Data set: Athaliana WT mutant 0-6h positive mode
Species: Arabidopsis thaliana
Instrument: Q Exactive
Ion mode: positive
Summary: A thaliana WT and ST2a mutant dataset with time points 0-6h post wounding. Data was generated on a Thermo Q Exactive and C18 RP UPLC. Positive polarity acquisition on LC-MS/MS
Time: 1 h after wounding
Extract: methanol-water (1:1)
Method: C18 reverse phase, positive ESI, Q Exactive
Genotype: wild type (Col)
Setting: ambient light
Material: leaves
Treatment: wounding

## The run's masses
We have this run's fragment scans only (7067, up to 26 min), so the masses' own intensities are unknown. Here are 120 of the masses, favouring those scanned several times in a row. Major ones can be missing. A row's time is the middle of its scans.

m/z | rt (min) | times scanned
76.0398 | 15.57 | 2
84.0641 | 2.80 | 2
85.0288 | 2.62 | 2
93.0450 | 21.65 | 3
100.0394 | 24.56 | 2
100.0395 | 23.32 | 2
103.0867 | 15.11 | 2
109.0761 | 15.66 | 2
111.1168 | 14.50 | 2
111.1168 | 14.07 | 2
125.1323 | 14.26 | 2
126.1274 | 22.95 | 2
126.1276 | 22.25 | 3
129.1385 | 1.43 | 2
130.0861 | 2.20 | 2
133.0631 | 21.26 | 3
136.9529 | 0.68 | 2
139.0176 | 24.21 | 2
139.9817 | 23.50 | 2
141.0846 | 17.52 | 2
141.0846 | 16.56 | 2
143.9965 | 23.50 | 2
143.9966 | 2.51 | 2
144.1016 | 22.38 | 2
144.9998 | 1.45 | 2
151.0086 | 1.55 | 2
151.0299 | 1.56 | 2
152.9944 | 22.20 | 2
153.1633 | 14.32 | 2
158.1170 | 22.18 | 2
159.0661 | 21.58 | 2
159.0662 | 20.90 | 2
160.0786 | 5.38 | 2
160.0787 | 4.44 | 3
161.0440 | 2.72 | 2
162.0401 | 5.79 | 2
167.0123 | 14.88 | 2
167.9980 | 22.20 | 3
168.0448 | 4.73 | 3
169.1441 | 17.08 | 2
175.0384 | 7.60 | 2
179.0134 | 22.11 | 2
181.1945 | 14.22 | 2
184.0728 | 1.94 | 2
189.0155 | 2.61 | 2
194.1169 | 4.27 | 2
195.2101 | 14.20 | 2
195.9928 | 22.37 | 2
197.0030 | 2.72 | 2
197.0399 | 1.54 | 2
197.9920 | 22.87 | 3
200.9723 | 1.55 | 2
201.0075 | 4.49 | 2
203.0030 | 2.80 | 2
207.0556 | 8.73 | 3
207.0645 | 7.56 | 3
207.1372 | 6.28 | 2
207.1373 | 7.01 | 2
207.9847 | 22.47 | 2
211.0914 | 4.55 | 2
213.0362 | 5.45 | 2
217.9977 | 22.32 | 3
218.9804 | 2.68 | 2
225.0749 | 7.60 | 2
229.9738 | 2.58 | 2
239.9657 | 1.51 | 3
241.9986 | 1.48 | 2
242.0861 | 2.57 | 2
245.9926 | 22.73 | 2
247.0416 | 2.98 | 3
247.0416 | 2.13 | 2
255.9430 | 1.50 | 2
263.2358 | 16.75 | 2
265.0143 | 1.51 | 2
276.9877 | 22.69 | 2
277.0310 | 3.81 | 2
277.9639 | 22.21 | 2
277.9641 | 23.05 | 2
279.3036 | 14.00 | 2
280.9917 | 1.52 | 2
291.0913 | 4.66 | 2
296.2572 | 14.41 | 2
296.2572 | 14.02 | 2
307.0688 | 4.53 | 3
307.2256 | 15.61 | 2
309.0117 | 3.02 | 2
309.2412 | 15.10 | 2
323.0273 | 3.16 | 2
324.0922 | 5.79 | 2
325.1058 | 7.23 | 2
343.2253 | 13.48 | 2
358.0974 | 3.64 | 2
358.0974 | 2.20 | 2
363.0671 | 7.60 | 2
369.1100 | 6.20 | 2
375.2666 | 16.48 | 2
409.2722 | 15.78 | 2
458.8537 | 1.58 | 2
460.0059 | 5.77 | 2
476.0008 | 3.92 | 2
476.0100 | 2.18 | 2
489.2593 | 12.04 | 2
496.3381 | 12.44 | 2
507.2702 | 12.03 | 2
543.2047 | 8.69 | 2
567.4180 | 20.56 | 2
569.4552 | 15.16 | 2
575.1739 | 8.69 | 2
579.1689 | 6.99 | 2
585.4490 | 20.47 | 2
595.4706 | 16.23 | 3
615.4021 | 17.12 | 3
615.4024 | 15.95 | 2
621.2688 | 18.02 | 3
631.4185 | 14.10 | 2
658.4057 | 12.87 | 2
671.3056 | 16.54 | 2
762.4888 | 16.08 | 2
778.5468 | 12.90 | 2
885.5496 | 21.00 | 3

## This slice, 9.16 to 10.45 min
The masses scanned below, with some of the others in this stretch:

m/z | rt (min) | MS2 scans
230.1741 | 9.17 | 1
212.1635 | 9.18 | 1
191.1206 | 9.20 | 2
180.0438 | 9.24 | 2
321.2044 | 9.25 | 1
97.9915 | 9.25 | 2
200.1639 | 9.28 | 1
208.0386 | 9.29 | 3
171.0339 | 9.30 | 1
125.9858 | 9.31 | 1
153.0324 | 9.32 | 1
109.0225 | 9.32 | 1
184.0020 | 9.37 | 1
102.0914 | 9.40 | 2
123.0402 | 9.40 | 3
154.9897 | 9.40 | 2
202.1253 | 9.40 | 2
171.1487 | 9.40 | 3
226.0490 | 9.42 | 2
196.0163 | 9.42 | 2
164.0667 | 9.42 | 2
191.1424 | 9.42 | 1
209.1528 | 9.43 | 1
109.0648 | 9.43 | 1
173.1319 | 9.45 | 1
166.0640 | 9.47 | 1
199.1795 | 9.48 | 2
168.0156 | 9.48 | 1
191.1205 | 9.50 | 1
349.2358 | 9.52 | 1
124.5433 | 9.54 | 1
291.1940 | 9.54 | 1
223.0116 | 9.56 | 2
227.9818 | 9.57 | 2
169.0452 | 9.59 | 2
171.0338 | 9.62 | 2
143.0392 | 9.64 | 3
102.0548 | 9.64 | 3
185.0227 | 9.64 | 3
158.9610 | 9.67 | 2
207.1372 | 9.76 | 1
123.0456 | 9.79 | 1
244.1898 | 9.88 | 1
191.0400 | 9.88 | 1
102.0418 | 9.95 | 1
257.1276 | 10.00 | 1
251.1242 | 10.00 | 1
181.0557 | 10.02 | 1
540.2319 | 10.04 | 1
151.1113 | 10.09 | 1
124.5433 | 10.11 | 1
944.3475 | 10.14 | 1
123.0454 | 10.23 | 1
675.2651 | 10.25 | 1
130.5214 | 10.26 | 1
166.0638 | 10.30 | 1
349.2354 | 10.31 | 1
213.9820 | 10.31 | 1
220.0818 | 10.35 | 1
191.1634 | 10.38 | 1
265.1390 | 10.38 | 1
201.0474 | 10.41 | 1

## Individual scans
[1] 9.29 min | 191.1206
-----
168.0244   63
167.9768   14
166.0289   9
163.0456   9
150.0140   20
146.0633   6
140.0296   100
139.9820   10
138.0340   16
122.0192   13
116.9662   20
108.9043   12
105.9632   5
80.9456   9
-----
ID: Tentative composition C8H19N2OS+. Another ion of the same compound would help confirm this. Much of the strong signal is not assigned to this ion.

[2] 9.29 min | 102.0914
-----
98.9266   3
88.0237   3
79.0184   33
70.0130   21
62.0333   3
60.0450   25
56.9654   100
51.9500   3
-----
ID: Tentative composition C5H12NO+. The call may need more than this one scan. Much of the strong signal is not assigned to this ion.

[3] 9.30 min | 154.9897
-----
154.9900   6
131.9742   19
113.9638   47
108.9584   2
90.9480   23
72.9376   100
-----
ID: Likely inorganic or metal-containing ion.

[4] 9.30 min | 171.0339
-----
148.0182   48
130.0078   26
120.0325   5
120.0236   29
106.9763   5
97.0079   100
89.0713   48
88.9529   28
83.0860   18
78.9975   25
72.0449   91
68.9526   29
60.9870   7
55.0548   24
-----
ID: Small ions: 55.0548 C4H7+.

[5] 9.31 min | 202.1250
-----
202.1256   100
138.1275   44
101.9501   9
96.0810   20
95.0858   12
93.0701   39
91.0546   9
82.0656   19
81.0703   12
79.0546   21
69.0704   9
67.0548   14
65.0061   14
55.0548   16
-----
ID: Tentatively 9-methanesulfinylnonanenitrile, C[S+]([O-])CCCCCCCCC#N (C10H19NOS, [M+H]+).
Possible structures for C10H19NOS [M+H]+ (probability):
  9-methanesulfinylnonanenitrile, C[S+]([O-])CCCCCCCCC#N: 0.66
  other: 0.34
Peaks:
  55.0548 C4H7+
  65.0061 CH5OS+
  67.0548 C5H7+
  69.0704 C5H9+
  79.0546 C6H7+
  81.0703 C6H9+
  82.0656 C5H8N+
  91.0546 C7H7+
  93.0701 C7H9+
  95.0858 C7H11+
  96.0810 C6H10N+
  138.1275 C9H16N+ loss of CH4OS
  202.1256 C10H20NOS+ (precursor)

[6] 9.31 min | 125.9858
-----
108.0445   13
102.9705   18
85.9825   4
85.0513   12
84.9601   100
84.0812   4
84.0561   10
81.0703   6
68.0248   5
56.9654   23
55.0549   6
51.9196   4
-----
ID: Likely calcium adduct ion: CaC3H4NO2+.

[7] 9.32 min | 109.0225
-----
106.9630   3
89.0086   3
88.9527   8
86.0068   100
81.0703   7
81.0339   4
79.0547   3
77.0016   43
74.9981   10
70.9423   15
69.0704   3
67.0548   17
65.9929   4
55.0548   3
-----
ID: Not annotated.

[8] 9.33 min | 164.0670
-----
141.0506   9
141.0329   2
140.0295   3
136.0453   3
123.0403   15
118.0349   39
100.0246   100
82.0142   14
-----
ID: Likely magnesium adduct ion: MgC6H10N3O+.

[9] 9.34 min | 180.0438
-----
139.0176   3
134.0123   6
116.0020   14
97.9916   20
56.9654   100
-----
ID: Likely calcium adduct ion: CaC6H10N3O+.

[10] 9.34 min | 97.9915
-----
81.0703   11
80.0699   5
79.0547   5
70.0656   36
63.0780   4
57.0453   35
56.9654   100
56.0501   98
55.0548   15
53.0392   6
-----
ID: No annotation.

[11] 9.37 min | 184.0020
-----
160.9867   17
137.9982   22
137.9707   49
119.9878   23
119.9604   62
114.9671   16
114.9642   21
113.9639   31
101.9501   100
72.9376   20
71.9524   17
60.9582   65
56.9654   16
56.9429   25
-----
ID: Likely inorganic or metal-containing ion.

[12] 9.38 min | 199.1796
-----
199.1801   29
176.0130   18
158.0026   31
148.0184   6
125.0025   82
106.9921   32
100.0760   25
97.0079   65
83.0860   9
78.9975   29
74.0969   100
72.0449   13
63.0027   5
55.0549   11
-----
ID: Likely formula C11H22N2O ([M+H]+, ion C11H23N2O+). Much of the strong signal is not assigned to this ion.

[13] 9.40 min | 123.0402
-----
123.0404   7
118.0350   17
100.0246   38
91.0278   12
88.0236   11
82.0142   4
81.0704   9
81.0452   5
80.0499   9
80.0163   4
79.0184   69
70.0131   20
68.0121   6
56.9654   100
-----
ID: Unassigned.

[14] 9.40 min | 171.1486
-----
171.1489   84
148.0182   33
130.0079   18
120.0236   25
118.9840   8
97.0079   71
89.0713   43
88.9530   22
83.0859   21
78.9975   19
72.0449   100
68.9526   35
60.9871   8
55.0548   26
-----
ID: Tentatively 3-Cyclohexyl-1,1-dimethylurea, CN(C)C(=O)NC1CCCCC1 (C9H18N2O, [M+H]+).

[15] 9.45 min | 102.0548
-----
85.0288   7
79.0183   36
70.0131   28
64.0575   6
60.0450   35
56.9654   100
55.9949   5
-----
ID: Likely formula C4H7NO2 ([M+H]+, ion C4H8NO2+). Much of the strong signal is not assigned to this ion.

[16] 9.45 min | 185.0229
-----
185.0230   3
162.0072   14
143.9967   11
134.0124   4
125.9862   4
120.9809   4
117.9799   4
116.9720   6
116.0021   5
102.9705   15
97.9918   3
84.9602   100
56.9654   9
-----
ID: Likely calcium adduct ion: CaC5H9N2O3+.

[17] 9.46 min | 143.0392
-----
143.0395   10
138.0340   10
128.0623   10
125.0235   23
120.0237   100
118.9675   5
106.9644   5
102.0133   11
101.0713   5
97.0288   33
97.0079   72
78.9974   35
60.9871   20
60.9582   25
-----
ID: No confident match or formula.

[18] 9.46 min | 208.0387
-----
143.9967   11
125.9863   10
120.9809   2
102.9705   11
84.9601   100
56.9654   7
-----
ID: Likely inorganic or metal-containing ion.

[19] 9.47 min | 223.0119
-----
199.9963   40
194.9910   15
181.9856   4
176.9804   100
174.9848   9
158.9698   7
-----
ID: Likely metal adduct ion.

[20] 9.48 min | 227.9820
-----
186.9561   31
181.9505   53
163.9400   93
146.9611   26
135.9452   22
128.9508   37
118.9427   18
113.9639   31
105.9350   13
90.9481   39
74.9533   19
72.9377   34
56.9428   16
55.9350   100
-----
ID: Likely inorganic or metal-containing ion.

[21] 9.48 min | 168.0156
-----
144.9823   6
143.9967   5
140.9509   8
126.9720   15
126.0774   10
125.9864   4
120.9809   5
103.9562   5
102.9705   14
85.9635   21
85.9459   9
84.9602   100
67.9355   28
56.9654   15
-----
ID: Likely inorganic or metal-containing ion.

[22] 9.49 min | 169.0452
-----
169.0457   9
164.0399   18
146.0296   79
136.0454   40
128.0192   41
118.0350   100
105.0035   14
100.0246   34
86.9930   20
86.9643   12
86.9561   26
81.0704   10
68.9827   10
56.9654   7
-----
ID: Likely magnesium adduct ion: MgC5H9N2O3+. A better scan would help confirm this.

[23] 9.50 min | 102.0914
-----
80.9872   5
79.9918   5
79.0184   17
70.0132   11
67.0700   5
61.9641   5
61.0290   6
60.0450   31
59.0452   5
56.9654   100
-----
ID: Precursor loses C3H6 to 60.0450. Small ions: 60.0450 C2H6NO+.

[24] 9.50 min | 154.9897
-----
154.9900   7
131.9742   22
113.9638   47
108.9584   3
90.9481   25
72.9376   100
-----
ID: Likely inorganic or metal-containing ion.

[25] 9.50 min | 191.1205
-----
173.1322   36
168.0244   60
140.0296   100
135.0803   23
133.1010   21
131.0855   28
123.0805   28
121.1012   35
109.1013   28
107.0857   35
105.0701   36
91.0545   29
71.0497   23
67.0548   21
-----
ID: Tentative composition C8H19N2OS+. Another ion of the same compound would help confirm this. Much of the strong signal is not assigned to this ion.

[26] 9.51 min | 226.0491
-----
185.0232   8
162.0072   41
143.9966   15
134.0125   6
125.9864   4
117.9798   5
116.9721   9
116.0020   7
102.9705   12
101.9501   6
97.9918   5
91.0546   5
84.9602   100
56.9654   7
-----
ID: Likely inorganic or metal-containing ion.

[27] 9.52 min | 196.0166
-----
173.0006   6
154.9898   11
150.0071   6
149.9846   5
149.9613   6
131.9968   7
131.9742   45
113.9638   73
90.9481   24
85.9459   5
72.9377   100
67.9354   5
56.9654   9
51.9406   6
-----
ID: Likely inorganic or metal-containing ion.

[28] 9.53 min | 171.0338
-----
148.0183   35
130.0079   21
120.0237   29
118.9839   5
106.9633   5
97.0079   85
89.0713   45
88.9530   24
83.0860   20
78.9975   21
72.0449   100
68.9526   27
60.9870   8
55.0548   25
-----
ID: Small ions: 55.0548 C4H7+.

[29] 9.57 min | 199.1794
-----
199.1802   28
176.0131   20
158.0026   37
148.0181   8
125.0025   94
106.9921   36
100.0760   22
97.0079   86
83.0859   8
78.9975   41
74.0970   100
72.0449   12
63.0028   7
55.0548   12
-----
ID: Likely formula C11H22N2O ([M+H]+, ion C11H23N2O+). Much of the strong signal is not assigned to this ion.

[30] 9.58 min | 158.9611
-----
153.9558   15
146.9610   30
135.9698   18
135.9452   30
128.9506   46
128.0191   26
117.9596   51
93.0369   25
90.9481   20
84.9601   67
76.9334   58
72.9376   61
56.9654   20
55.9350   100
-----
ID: Likely inorganic or metal-containing ion.

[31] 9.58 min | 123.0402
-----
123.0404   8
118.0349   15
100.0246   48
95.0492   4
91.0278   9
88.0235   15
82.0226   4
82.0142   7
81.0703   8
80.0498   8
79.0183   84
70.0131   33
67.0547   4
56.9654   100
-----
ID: Not annotated.

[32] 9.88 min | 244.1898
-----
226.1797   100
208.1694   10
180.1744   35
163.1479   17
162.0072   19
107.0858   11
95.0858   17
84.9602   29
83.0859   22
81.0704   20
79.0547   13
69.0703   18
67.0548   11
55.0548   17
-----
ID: Likely formula C13H25NO3 ([M+H]+, ion C13H26NO3+).
Possible structures for C13H25NO3 [M+H]+ (probability):
  13-amino-13-oxotridecanoic acid, NC(=O)CCCCCCCCCCCC(=O)O (in silico): 0.21
  other: 0.79
Peaks:
  55.0548 C4H7+
  67.0548 C5H7+
  69.0703 C5H9+
  79.0547 C6H7+
  81.0704 C6H9+
  83.0859 C6H11+
  95.0858 C7H11+
  107.0858 C8H11+
  163.1479 C12H19+
  180.1744 C12H22N+ loss of CH2O2 + H2O
  208.1694 C13H22NO+ loss of 2 H2O
  226.1797 C13H24NO2+ loss of H2O

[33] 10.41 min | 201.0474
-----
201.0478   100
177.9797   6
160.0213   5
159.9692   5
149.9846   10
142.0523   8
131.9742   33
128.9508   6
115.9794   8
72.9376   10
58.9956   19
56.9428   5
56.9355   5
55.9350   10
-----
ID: Likely formula C11H8N2S ([M+H]+, ion C11H9N2S+).

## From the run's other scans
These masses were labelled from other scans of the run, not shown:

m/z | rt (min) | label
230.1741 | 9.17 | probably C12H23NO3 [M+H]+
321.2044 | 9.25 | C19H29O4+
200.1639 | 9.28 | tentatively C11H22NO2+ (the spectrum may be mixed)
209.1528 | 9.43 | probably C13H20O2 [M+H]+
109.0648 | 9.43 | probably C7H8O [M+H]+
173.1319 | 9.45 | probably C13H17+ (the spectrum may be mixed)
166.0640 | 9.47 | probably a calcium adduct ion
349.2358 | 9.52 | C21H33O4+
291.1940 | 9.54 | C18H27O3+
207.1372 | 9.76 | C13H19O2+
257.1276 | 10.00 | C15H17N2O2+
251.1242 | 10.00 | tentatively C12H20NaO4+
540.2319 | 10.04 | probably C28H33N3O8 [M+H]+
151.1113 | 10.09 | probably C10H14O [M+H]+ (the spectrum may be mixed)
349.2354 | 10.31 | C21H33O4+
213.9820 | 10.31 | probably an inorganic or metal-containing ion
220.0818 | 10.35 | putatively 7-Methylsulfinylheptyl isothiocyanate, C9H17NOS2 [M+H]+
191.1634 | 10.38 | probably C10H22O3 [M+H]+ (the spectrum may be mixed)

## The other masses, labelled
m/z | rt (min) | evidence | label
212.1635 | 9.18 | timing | probably [M+H-H2O]+ of the molecule that gives 230.1741 (C12H23NO3)
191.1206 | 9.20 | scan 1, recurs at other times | tentatively C8H19N2OS+ (the spectrum may be mixed) (perhaps background, or a peak's tail)
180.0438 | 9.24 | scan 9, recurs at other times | probably a calcium adduct ion (perhaps background, or a peak's tail)
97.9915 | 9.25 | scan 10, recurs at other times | unlabelled (perhaps background, or a peak's tail)
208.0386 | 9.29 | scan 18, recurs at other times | probably an inorganic or metal-containing ion (perhaps background, or a peak's tail)
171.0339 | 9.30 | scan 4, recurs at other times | unlabelled (perhaps background, or a peak's tail)
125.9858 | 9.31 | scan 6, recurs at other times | probably a calcium adduct ion (perhaps background, or a peak's tail)
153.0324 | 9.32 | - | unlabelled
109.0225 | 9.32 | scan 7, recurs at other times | unlabelled (perhaps background, or a peak's tail)
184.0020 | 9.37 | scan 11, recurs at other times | probably an inorganic or metal-containing ion (perhaps background, or a peak's tail)
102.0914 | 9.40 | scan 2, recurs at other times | tentatively C5H12NO+ (the spectrum may be mixed) (perhaps background, or a peak's tail)
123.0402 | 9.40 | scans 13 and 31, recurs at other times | unlabelled (perhaps background, or a peak's tail)
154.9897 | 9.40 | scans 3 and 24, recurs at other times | probably an inorganic or metal-containing ion (perhaps background, or a peak's tail)
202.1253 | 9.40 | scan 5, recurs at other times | tentatively 9-methanesulfinylnonanenitrile, C10H19NOS [M+H]+ (perhaps background, or a peak's tail)
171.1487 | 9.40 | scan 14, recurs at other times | tentatively 3-Cyclohexyl-1,1-dimethylurea, C9H18N2O [M+H]+ (perhaps background, or a peak's tail)
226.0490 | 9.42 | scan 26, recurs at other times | probably an inorganic or metal-containing ion (perhaps background, or a peak's tail)
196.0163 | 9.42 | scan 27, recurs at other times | probably an inorganic or metal-containing ion (perhaps background, or a peak's tail)
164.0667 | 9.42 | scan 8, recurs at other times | probably a magnesium adduct ion (perhaps background, or a peak's tail)
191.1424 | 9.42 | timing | probably [M+H-H2O]+ of the molecule that gives 209.1528 (C13H20O2)
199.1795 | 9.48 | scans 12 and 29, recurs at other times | probably C11H22N2O [M+H]+ (the spectrum may be mixed) (perhaps background, or a peak's tail)
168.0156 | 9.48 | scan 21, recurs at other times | probably an inorganic or metal-containing ion (perhaps background, or a peak's tail)
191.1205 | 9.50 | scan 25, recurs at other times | tentatively C8H19N2OS+ (the spectrum may be mixed) (perhaps background, or a peak's tail)
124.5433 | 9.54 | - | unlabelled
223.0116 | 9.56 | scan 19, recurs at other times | probably a metal adduct ion (perhaps background, or a peak's tail)
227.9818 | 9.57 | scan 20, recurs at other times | probably an inorganic or metal-containing ion (perhaps background, or a peak's tail)
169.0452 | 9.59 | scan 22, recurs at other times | probably a magnesium adduct ion (perhaps background, or a peak's tail)
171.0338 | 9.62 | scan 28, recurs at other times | unlabelled (perhaps background, or a peak's tail)
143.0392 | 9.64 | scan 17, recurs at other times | unlabelled (perhaps background, or a peak's tail)
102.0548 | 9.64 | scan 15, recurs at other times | probably C4H7NO2 [M+H]+ (the spectrum may be mixed) (perhaps background, or a peak's tail)
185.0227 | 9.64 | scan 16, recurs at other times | probably a calcium adduct ion (perhaps background, or a peak's tail)
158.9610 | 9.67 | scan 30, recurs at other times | probably an inorganic or metal-containing ion (perhaps background, or a peak's tail)
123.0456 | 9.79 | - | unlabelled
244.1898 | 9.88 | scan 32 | probably C13H25NO3 [M+H]+
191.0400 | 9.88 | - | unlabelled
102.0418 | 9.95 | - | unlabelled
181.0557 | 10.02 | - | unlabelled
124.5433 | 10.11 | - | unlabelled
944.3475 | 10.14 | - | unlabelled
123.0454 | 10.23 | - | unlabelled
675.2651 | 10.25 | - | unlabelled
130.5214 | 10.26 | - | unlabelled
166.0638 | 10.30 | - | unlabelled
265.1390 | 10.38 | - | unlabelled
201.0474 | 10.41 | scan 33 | probably C11H8N2S [M+H]+

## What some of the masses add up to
- At 9.17 min, 2 masses probably come from one molecule, C12H23NO3: 230.1741 [M+H]+ and 212.1635 [M+H-H2O]+.
- At 9.43 min, 2 masses probably come from one molecule, C13H20O2: 209.1528 [M+H]+ and 191.1424 [M+H-H2O]+.